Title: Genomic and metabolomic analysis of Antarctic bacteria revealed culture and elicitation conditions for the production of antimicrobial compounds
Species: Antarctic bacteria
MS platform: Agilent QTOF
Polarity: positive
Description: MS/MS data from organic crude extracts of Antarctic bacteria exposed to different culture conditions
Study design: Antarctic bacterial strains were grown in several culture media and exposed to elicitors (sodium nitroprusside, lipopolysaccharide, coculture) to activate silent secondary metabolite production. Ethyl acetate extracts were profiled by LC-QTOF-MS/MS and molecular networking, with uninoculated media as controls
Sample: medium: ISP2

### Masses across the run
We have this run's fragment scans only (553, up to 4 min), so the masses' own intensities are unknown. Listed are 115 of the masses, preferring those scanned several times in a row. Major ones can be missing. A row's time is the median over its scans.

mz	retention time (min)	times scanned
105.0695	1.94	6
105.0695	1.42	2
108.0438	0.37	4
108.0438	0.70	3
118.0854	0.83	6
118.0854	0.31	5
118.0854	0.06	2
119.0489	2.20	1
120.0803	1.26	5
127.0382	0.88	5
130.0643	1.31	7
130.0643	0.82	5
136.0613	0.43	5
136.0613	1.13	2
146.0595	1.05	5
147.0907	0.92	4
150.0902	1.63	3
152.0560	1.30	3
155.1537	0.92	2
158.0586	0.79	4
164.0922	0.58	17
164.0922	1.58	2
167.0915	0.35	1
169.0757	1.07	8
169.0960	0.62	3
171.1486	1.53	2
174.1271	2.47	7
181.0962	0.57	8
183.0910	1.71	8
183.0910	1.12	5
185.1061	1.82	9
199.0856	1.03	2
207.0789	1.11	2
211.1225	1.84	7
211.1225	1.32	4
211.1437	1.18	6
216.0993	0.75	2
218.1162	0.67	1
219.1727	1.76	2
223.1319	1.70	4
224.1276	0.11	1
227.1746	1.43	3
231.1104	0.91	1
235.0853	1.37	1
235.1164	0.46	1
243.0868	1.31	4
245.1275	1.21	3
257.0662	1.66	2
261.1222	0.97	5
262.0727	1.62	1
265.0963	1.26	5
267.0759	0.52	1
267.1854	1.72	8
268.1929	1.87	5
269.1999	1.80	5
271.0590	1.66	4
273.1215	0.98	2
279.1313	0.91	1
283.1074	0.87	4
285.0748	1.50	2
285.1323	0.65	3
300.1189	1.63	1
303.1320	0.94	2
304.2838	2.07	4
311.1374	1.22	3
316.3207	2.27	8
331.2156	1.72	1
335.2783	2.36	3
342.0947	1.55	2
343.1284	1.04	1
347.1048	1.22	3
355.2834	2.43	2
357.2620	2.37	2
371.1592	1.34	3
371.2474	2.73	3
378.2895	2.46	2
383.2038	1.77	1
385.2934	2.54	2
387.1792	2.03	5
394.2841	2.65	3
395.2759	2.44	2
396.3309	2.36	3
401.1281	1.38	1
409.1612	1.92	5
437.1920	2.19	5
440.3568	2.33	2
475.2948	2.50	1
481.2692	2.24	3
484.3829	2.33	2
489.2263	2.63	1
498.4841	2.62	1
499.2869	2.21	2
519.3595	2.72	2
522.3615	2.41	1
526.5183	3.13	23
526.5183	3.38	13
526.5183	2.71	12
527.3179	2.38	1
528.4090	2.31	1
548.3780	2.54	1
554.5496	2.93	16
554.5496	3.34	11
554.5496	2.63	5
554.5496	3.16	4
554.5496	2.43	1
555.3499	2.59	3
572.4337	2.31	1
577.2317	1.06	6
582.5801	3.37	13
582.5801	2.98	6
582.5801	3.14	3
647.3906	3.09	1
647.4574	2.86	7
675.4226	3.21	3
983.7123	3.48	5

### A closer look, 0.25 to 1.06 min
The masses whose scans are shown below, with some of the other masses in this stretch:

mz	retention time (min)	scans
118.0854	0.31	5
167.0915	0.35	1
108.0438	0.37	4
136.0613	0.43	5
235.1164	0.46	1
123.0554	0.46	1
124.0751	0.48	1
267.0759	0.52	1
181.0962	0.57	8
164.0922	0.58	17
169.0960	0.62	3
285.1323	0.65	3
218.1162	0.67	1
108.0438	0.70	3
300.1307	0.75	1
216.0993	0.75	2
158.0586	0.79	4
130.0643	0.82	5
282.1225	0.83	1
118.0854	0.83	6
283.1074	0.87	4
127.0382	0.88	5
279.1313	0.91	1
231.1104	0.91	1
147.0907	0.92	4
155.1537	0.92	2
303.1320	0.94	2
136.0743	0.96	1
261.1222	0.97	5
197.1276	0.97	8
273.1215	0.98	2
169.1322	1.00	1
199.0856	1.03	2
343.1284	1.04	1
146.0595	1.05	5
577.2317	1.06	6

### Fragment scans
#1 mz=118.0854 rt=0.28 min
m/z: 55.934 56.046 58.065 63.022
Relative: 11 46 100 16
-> Ion formula C5H12NO2+; adduct and structure open.
Peak formulas, by exact mass:
  58.065 C3H8N+ loss of C2H4O2

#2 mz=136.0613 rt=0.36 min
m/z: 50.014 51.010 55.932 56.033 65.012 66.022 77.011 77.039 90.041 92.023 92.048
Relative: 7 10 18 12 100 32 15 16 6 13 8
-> Ion formula C5H6N5+; adduct and structure open.
Peak formulas, by exact mass:
  65.012 C3HN2+ loss of C2H5N3
  92.023 C4H2N3+ loss of CH4N2

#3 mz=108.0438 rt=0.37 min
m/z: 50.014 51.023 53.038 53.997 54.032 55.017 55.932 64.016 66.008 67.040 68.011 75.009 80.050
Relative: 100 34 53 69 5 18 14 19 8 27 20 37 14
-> Ion formula C6H6NO+; adduct and structure open.
Peak formulas, by exact mass:
  51.023 C4H3+ loss of C2H3NO
  53.038 C4H5+ loss of C2HNO
  53.997 C2NO+ loss of C4H6
  54.032 C3H4N+ loss of C3H2O
  55.017 C3H3O+ loss of C3H3N
  80.050 C5H6N+ loss of CO

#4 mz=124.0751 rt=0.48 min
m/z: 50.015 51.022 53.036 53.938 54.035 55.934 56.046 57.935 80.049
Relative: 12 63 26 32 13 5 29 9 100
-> Ion C7H10NO+, likely [M+H]+ of C7H9NO; structure open.
Peak formulas, by exact mass:
  51.022 C4H3+ loss of C3H7NO
  54.035 C3H4N+ loss of C4H6O
  80.049 C5H6N+ loss of C2H4O

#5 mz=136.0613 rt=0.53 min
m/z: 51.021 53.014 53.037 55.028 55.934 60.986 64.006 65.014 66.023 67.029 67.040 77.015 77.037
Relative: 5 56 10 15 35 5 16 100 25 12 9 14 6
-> Ion formula C5H6N5+; adduct and structure open.
Peak formulas, by exact mass:
  53.014 C2HN2+ loss of C3H5N3
  55.028 C2H3N2+ loss of C3H3N3
  65.014 C3HN2+ loss of C2H5N3

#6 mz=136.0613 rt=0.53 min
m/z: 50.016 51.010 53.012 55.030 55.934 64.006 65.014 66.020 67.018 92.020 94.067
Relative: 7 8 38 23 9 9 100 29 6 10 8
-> Ion formula C5H6N5+; adduct and structure open.
Peak formulas, by exact mass:
  53.012 C2HN2+ loss of C3H5N3
  55.030 C2H3N2+ loss of C3H3N3
  65.014 C3HN2+ loss of C2H5N3

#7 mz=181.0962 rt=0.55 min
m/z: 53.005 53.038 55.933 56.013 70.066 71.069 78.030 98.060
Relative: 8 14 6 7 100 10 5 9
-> Ion formula C9H13N2O2+; adduct and structure open.
Peak formulas, by exact mass:
  53.038 C4H5+
  56.013 C2H2NO+
  70.066 C4H8N+
  98.060 C5H8NO+ loss of C4H5NO

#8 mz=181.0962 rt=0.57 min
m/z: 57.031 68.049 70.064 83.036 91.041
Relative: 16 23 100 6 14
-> Ion formula C9H13N2O2+; adduct and structure open.
Peak formulas, by exact mass:
  68.049 C4H6N+
  70.064 C4H8N+

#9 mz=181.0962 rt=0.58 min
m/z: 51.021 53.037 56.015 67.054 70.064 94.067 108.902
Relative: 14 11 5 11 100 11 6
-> Ion formula C9H13N2O2+; adduct and structure open.
Peak formulas, by exact mass:
  51.021 C4H3+
  53.037 C4H5+
  67.054 C5H7+
  70.064 C4H8N+

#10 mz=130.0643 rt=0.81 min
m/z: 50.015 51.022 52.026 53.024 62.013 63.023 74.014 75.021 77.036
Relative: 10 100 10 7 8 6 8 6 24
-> Tentative: Quinoline (C9H7N, [M+H]+), c1ccc2ncccc2c1, or a close isomer.
Peak formulas, by exact mass:
  51.022 C4H3+ loss of C5H5N
  63.023 C5H3+ loss of C4H5N

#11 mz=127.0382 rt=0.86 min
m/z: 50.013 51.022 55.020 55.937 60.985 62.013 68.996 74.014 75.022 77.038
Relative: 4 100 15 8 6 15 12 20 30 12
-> Ion formula C6H7O3+; adduct and structure open.
Peak formulas, by exact mass:
  51.022 C4H3+ loss of C2H4O3
  68.996 C3HO2+ loss of C3H6O

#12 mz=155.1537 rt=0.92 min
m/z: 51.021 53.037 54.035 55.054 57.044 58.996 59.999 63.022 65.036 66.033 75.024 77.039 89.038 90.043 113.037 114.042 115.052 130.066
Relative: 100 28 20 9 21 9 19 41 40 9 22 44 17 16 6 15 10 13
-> Ion formula C9H19N2+; adduct and structure open.
Peak formulas, by exact mass:
  51.021 C4H3+
  53.037 C4H5+
  54.035 C3H4N+
  55.054 C4H7+
  57.044 C2H5N2+ loss of C7H14
  63.022 C5H3+
  66.033 C4H4N+
  77.039 C6H5+

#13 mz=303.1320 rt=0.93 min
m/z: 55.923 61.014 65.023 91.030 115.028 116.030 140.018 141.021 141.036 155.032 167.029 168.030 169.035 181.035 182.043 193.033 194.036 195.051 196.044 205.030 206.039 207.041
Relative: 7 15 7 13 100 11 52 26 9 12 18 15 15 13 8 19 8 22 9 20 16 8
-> Likely metal adduct ion.

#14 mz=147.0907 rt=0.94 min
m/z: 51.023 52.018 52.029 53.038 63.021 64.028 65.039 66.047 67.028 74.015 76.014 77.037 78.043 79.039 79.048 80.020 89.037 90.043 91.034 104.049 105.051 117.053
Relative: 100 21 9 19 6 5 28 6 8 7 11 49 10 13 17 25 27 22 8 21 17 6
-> Ion formula C9H11N2+; adduct and structure open.
Peak formulas, by exact mass:
  51.023 C4H3+ loss of C5H8N2
  52.018 C3H2N+ loss of C6H9N
  53.038 C4H5+ loss of C5H6N2
  63.021 C5H3+ loss of C4H8N2
  65.039 C5H5+ loss of C4H6N2
  67.028 C3H3N2+ loss of C6H8
  77.037 C6H5+ loss of C3H6N2
  89.037 C7H5+ loss of C2H6N2
  104.049 C7H6N+ loss of C2H5N

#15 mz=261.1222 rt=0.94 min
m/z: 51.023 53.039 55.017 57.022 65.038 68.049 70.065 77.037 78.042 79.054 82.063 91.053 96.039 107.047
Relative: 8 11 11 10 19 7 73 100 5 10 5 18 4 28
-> [M+H]+ of C14H16N2O3: cyclo(tyrosyl-prolyl), O=C1NC(Cc2ccc(O)cc2)C(=O)N2CCCC12, or an isomer much like it.
Peak formulas, by exact mass:
  51.023 C4H3+
  53.039 C4H5+
  55.017 C3H3O+
  65.038 C5H5+
  68.049 C4H6N+
  70.065 C4H8N+
  77.037 C6H5+
  79.054 C6H7+
  82.063 C5H8N+
  91.053 C7H7+
  107.047 C7H7O+

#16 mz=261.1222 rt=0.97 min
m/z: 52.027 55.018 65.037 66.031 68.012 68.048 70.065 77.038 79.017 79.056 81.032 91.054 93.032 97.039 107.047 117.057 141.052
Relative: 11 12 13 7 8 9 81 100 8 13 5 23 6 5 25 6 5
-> Likely cyclo(tyrosyl-prolyl), O=C1NC(Cc2ccc(O)cc2)C(=O)N2CCCC12 or a close isomer (C14H16N2O3, [M+H]+).
Peak formulas, by exact mass:
  55.018 C3H3O+
  65.037 C5H5+
  68.012 C3H2NO+
  68.048 C4H6N+
  70.065 C4H8N+
  77.038 C6H5+
  79.017 C5H3O+
  81.032 C5H5O+
  91.054 C7H7+
  93.032 C6H5O+
  97.039 C4H5N2O+

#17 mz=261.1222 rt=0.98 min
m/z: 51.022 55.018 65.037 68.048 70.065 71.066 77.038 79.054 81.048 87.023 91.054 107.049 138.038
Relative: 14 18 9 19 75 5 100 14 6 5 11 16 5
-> Tentatively cyclo(tyrosyl-prolyl), O=C1NC(Cc2ccc(O)cc2)C(=O)N2CCCC12 or a related isomer (C14H16N2O3, [M+H]+).
Peak formulas, by exact mass:
  51.022 C4H3+
  55.018 C3H3O+
  65.037 C5H5+
  68.048 C4H6N+
  70.065 C4H8N+
  77.038 C6H5+
  79.054 C6H7+
  91.054 C7H7+
  107.049 C7H7O+

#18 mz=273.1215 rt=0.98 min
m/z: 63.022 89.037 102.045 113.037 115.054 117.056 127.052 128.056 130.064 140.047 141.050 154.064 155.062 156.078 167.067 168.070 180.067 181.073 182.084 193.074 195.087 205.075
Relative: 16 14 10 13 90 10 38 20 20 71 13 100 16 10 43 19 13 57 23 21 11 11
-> Ion C15H17N2O3+, likely [M+H]+ of C15H16N2O3; structure open.
Peak formulas, by exact mass:
  63.022 C5H3+
  113.037 C9H5+
  115.054 C9H7+
  127.052 C10H7+
  130.064 C9H8N+
  154.064 C11H8N+
  193.074 C13H9N2+
  205.075 C14H9N2+
Chance of each structure for C15H16N2O3 [M+H]+:
  OCC(O)C(O)Cc1nccc2c1[nH]c1ccccc12 (in silico): 0.11
  4-(9H-Pyrido[3,4-b]indol-1-yl)-1,2,4-butanetriol, OCC(O)CC(O)c1nccc2c1[nH]c1ccccc12: 0.03
  none of these: 0.86

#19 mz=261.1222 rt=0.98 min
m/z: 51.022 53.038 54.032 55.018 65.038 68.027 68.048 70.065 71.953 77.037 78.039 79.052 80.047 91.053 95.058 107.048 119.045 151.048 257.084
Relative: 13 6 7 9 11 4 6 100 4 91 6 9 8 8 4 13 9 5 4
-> Likely cyclo(tyrosyl-prolyl), O=C1NC(Cc2ccc(O)cc2)C(=O)N2CCCC12 or a close isomer (C14H16N2O3, [M+H]+).
Peak formulas, by exact mass:
  51.022 C4H3+
  53.038 C4H5+
  55.018 C3H3O+
  65.038 C5H5+
  68.048 C4H6N+
  70.065 C4H8N+
  77.037 C6H5+
  91.053 C7H7+
  107.048 C7H7O+
  119.045 C3H7N2O3+
  151.048 C7H7N2O2+

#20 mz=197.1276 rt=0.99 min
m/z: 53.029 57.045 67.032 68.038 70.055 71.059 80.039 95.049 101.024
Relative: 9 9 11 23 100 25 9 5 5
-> Ion formula probably C10H17N2O2+. A better scan would help confirm this. Some main peaks are unassigned, so the spectrum may be mixed.

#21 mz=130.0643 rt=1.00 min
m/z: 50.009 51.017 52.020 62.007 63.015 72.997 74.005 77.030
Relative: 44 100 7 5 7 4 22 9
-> Ion formula probably C9H8N+. Some main peaks are unassigned, so the spectrum may be mixed.

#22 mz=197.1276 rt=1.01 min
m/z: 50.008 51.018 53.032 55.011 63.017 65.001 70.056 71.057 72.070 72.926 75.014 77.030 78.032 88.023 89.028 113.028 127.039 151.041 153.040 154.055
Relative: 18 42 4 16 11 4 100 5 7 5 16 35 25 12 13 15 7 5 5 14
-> Ion formula C10H17N2O2+; adduct and structure open. A better scan would help confirm this. Some main peaks are unassigned, so the spectrum may be mixed.

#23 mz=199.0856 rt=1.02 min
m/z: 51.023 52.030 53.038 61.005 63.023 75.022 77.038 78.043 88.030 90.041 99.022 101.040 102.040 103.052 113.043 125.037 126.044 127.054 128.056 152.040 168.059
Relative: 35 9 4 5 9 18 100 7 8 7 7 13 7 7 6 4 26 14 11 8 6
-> Ion C12H11N2O+, likely [M+H]+ of C12H10N2O; structure open.
Peak formulas, by exact mass:
  51.023 C4H3+
  53.038 C4H5+
  63.023 C5H3+
  77.038 C6H5+
  127.054 C10H7+ loss of C2H4N2O

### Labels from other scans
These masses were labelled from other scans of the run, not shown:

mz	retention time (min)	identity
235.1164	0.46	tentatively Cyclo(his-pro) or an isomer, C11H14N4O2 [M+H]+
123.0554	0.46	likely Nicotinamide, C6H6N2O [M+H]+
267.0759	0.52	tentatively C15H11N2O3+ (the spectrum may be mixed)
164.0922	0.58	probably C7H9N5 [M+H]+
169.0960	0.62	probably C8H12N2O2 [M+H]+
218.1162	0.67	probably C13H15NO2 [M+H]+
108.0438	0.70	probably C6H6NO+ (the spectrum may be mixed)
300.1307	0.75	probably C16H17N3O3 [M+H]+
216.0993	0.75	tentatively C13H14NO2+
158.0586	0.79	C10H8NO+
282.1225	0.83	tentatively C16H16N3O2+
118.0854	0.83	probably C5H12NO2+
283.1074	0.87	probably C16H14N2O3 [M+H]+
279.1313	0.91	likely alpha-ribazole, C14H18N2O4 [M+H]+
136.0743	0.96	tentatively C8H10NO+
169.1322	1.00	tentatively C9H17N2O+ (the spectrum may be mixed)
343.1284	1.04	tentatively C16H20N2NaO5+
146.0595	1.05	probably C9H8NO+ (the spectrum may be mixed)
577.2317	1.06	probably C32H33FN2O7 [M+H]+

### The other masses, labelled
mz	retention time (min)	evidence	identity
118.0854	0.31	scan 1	C5H12NO2+
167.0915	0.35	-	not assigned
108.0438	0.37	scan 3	C6H6NO+
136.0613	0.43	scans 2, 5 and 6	C5H6N5+
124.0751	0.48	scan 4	probably C7H9NO [M+H]+
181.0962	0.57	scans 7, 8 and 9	C9H13N2O2+
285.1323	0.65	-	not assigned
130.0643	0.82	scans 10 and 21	tentatively Quinoline or an isomer, C9H7N [M+H]+
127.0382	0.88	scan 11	C6H7O3+
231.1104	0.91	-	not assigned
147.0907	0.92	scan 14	C9H11N2+
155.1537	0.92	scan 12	C9H19N2+
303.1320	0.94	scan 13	probably a metal adduct ion
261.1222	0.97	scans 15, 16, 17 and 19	cyclo(tyrosyl-prolyl) or an isomer, C14H16N2O3 [M+H]+
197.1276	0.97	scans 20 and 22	tentatively C10H17N2O2+ (the spectrum may be mixed)
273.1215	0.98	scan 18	probably C15H16N2O3 [M+H]+
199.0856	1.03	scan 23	probably C12H10N2O [M+H]+